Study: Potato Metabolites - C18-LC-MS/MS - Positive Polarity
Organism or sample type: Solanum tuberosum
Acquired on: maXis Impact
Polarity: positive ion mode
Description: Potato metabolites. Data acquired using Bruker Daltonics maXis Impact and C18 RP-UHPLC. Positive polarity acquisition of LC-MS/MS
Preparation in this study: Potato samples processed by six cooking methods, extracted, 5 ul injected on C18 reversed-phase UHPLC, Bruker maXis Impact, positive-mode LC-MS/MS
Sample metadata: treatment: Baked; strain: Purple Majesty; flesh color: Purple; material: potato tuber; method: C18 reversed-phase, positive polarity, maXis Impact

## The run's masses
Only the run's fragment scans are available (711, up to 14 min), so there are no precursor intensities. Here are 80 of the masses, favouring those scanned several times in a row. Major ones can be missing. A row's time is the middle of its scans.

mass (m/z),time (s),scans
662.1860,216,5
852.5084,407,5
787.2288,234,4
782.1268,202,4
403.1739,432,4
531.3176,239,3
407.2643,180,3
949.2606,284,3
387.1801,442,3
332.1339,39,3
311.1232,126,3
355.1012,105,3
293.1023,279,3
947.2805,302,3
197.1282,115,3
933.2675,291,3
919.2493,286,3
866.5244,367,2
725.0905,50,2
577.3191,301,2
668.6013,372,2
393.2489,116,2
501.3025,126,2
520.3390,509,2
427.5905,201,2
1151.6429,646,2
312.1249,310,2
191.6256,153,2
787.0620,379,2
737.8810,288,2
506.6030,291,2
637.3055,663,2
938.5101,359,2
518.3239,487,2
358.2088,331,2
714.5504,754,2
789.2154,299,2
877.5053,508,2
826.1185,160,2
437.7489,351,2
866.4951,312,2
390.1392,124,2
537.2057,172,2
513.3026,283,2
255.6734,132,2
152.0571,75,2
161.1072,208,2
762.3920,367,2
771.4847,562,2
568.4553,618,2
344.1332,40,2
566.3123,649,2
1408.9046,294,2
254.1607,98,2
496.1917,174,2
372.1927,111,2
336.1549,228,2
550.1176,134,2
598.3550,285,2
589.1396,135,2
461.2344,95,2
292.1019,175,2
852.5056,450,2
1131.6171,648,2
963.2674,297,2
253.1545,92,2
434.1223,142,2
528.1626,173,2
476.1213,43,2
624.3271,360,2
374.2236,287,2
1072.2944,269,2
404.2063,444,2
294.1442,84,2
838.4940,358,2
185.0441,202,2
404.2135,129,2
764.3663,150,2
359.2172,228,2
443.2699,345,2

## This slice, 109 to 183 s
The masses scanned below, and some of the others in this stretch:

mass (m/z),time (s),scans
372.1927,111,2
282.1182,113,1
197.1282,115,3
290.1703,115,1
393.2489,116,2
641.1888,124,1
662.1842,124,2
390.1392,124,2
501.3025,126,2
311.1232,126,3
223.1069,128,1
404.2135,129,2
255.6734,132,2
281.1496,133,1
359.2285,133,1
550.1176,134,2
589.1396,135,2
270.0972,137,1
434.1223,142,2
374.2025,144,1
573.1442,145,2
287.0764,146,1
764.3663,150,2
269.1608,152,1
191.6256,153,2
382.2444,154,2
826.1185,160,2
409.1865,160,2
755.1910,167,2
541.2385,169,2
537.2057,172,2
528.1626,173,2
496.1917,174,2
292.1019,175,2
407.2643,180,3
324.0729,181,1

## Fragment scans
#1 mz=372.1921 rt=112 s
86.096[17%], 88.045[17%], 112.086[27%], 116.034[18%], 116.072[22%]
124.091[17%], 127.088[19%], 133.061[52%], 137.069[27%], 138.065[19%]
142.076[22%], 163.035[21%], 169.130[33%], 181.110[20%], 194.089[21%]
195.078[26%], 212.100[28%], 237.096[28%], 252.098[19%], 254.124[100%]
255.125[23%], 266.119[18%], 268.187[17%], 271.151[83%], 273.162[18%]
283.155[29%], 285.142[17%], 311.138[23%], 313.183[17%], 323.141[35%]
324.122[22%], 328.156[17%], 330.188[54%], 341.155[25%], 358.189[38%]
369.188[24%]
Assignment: Best ion formula, uncertain: C20H26N3O4+.

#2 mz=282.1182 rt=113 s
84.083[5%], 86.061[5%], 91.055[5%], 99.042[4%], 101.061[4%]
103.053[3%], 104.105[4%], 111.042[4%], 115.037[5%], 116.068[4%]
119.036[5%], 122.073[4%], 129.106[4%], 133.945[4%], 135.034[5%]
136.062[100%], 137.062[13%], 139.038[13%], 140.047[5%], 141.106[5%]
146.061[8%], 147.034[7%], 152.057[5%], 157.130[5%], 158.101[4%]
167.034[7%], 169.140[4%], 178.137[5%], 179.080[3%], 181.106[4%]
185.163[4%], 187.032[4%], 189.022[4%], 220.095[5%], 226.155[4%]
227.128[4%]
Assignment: C11H16N5O4+; most likely C11H15N5O4 as [M+H]+. No structure assigned. A better scan would help confirm this.
Structure candidates for C11H15N5O4 [M+H]+, most likely first:
  6% 1-Methyladenosine, Cn1cnc2c(ncn2C2OC(CO)C(O)C2O)c1=N
  4% Nc1nc(N)c2ccn(C3OC(CO)C(O)C3O)c2n1
  90% other

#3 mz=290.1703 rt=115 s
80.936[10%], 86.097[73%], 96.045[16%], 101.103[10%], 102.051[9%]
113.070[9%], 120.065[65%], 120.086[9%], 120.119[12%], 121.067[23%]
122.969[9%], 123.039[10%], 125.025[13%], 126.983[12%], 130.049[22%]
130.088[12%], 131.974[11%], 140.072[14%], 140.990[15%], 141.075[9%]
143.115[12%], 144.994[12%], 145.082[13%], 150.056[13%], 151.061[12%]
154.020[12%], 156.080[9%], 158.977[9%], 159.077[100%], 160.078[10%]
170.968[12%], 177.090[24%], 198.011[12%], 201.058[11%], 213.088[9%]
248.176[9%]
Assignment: Ranked ion formulas (unconfirmed): C12H24N3O5+, score 0.15. By mass alone: 96.045 C5H6NO+, 86.097 C5H12N+. Commonly read as 86.097 (leucine or isoleucine immonium), though other structures fit.

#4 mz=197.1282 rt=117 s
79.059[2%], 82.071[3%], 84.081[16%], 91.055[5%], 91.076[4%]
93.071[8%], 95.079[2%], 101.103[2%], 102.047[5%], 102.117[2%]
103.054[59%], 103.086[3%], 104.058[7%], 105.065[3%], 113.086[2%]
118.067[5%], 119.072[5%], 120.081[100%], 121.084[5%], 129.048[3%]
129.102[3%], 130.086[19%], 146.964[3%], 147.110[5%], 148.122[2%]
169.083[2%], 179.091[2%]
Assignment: Tentatively Methyl l-phenylalaninate, COC(=O)C(N)Cc1ccccc1 or a related isomer (C10H13NO2, [M+NH4]+).
Structure candidates for C10H13NO2 [M+NH4]+, most likely first:
  41% Methyl l-phenylalaninate, COC(=O)C(N)Cc1ccccc1
  4% N-(2-hydroxy-2-phenylethyl)acetamide, CC(=O)NCC(O)c1ccccc1
  55% other

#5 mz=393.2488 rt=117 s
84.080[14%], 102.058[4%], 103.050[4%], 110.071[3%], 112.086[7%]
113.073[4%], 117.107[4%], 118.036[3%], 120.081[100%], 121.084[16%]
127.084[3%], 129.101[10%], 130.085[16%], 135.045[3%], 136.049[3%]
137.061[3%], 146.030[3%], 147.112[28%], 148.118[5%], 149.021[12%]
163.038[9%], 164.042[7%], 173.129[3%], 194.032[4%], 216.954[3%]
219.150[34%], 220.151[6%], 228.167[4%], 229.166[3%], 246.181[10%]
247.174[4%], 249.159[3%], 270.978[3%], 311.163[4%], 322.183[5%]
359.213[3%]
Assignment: Tentatively phenylalanylvalyllysine, CC(C)C(NC(=O)C(N)Cc1ccccc1)C(=O)NC(CCCCN)C(=O)O or a related isomer (C20H32N4O4, [M+H]+). Likely class: Polypeptides.

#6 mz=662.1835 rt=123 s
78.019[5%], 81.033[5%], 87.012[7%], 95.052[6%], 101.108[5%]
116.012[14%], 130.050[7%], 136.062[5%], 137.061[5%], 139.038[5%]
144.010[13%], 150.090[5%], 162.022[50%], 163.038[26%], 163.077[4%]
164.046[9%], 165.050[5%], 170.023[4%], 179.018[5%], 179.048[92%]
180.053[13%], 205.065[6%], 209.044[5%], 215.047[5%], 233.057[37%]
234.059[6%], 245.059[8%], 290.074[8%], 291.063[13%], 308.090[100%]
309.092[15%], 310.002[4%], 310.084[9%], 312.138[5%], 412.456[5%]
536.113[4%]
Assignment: Assigned ions: 290.074 C17H12N3S+, 233.057 C11H9N2O4+, 165.050 C4H9N2O5+, 164.046 C7H6N3O2+, 162.022 C5H8NO3S+, 130.050 C5H8NO3+. C26H36N3O15S+; most likely C26H35N3O15S as [M+H]+. No structure assigned.

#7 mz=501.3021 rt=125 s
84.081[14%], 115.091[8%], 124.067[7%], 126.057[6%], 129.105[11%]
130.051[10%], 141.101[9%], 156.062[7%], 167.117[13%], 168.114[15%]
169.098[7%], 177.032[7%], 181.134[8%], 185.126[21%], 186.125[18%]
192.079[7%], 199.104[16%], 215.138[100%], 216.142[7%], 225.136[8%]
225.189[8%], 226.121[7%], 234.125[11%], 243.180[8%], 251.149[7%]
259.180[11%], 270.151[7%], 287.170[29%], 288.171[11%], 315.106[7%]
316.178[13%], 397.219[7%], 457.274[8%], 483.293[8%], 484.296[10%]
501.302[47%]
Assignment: By mass alone: 130.051 C5H8NO3+, 84.081 C5H10N+.

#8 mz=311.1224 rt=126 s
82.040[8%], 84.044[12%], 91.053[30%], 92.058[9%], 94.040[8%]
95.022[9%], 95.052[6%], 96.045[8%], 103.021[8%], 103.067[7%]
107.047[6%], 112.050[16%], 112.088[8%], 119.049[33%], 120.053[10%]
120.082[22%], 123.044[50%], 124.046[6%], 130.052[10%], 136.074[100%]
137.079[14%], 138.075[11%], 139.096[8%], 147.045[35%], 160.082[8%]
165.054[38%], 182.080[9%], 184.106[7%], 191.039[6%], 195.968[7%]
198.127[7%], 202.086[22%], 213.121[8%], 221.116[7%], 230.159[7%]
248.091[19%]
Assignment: Fragments: 165.054 C9H9O3+, 147.045 C9H7O2+, 123.044 C7H7O2+, 119.049 C8H7O+. [M+H]+ of C14H18N2O6, probably Glutamyltyrosine, NC(CCC(=O)NC(Cc1ccc(O)cc1)C(=O)O)C(=O)O.
Structure candidates for C14H18N2O6 [M+H]+, most likely first:
  76% Glutamyltyrosine, NC(CCC(=O)NC(Cc1ccc(O)cc1)C(=O)O)C(=O)O
  24% other

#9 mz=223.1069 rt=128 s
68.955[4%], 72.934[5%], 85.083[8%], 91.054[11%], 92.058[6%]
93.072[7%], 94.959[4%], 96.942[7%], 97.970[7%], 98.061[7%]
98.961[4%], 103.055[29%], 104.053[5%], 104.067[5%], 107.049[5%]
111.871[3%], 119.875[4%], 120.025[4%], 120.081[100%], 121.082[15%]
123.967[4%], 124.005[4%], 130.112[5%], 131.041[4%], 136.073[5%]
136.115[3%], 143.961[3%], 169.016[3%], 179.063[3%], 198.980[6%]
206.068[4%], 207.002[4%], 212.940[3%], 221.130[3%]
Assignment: C11H15N2O3+; most likely C11H14N2O3 as [M+H]+. No structure assigned.
Structure candidates for C11H14N2O3 [M+H]+, most likely first:
  6% 2-acetamido-N-hydroxy-3-phenylpropanamide, CC(=O)NC(Cc1ccccc1)C(=O)NO
  5% 2-(methylcarbamoylamino)-3-phenylpropanoic acid, CNC(=O)NC(Cc1ccccc1)C(=O)O
  4% Glycyl-phenylalanine, NCC(=O)NC(Cc1ccccc1)C(=O)O
  85% other

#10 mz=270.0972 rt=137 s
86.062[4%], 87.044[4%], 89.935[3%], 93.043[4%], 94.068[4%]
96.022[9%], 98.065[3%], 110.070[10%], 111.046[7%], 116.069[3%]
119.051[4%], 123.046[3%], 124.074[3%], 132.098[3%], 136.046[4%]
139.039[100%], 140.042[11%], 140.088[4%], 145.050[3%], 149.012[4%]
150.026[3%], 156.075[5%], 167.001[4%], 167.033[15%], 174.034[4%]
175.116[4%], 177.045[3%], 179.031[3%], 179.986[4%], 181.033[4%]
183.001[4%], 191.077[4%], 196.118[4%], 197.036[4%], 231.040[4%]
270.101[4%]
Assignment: Fragments: 167.033 C8H7O4+, 139.039 C7H7O3+. Best ion formula, uncertain: C12H16NO6+.

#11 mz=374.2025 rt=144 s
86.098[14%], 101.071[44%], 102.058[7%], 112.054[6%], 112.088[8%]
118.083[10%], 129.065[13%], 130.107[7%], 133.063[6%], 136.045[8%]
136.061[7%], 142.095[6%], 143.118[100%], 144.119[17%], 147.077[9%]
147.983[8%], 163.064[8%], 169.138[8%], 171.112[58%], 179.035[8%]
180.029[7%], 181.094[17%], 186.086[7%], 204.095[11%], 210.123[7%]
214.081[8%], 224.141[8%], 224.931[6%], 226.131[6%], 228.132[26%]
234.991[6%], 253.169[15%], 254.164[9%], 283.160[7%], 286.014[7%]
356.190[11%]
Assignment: Best ion formula, uncertain: C15H28N5O6+.

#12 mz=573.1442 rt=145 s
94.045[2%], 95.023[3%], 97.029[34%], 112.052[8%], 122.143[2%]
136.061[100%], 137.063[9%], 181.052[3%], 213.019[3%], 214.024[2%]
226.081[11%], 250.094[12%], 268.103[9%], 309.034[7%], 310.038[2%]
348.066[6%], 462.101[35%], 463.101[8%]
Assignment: C19H26N8O11P+; most likely C19H25N8O11P as [M+H]+. No structure assigned.
Structure candidates for C19H25N8O11P [M+H]+, most likely first:
  17% Nc1ccn(C2OC(COP(=O)(O)OC3C(CO)OC(n4cnc5c(N)ncnc54)C3O)C(O)C2O)c(=O)n1
  15% Nc1ccn(C2OC(COP(=O)(O)OC3C(O)C(CO)OC3n3cnc4c(N)ncnc43)C(O)C2O)c(=O)n1
  13% Nc1ccn(C2OC(CO)C(O)C2OP(=O)(O)OCC2OC(n3cnc4c(N)ncnc43)C(O)C2O)c(=O)n1
  5% CpA, Nc1ccn(C2OC(CO)C(OP(=O)(O)OCC3OC(n4cnc5c(N)ncnc54)C(O)C3O)C2O)c(=O)n1
  50% other

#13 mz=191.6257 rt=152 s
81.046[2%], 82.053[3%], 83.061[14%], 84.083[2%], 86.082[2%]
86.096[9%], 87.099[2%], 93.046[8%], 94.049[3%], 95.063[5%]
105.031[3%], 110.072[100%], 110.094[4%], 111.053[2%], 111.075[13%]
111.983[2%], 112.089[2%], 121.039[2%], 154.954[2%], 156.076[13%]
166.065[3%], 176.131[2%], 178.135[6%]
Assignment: No annotation.

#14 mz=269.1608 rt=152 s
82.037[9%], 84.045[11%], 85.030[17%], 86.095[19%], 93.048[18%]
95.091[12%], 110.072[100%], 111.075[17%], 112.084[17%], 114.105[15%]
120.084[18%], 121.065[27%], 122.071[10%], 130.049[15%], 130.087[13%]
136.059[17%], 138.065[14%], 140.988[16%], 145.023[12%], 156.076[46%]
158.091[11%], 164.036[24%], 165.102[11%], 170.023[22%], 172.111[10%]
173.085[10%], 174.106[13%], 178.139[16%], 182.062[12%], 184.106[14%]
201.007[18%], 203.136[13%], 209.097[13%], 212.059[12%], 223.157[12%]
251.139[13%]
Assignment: Peaks explained: 156.076 C6H10N3O2+, 138.065 C6H8N3O+, 130.087 C6H12NO2+, 130.049 C5H8NO3+, 121.065 C8H9O+, 110.072 C5H8N3+. C12H21N4O3+; most likely C12H20N4O3 as [M+H]+. No structure assigned.

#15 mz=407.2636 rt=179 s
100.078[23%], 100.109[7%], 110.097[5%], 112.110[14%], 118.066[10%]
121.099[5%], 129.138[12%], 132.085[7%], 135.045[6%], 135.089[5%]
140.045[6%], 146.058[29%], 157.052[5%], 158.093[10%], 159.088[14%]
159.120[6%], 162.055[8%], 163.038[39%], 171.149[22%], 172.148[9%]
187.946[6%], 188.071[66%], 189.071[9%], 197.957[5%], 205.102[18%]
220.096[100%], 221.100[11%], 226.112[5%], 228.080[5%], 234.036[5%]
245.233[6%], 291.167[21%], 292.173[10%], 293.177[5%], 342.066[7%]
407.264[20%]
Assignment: C21H35N4O4+; most likely C21H34N4O4 as [M+H]+. No structure assigned. A better scan would help confirm this.

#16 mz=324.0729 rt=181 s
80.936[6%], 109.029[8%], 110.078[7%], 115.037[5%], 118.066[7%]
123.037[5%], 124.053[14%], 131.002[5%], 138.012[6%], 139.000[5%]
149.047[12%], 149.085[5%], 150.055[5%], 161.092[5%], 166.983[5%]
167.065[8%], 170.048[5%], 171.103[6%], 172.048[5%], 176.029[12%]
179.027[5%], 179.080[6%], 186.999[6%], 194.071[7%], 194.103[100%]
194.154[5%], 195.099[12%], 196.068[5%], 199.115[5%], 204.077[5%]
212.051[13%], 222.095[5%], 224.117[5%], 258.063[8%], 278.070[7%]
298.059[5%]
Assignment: By mass alone: 118.066 C8H8N+, 109.029 C6H5O2+.

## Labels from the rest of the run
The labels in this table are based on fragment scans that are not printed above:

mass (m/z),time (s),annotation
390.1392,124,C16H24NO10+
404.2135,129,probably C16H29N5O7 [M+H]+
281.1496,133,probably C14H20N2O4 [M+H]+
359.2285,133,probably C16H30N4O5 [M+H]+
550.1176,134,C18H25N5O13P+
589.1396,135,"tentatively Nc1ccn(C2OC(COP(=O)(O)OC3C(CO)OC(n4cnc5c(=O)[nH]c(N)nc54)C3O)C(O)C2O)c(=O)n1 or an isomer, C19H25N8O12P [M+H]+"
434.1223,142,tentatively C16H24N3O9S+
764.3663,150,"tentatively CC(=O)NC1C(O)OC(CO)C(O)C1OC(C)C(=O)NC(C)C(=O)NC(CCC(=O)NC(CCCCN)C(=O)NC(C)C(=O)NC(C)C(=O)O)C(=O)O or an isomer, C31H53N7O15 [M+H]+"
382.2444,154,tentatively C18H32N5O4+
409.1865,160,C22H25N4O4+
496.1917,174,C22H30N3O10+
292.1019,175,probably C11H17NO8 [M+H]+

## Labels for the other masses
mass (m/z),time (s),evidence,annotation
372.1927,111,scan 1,tentatively C20H26N3O4+
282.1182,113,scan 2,probably C11H15N5O4 [M+H]+
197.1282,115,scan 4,"tentatively Methyl l-phenylalaninate or an isomer, C10H13NO2 [M+NH4]+"
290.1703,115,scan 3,unassigned
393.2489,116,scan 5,"tentatively phenylalanylvalyllysine or an isomer, C20H32N4O4 [M+H]+"
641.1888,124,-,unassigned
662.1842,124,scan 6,probably C26H35N3O15S [M+H]+
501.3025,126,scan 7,unassigned
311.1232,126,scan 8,"likely Glutamyltyrosine, C14H18N2O6 [M+H]+"
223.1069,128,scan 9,probably C11H14N2O3 [M+H]+
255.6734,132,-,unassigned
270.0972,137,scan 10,tentatively C12H16NO6+
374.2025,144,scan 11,tentatively C15H28N5O6+
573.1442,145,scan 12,probably C19H25N8O11P [M+H]+
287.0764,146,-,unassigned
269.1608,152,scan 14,probably C12H20N4O3 [M+H]+
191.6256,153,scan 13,unassigned
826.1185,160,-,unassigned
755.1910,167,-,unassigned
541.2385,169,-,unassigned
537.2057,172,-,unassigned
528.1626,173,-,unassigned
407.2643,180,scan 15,probably C21H34N4O4 [M+H]+
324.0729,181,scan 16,unassigned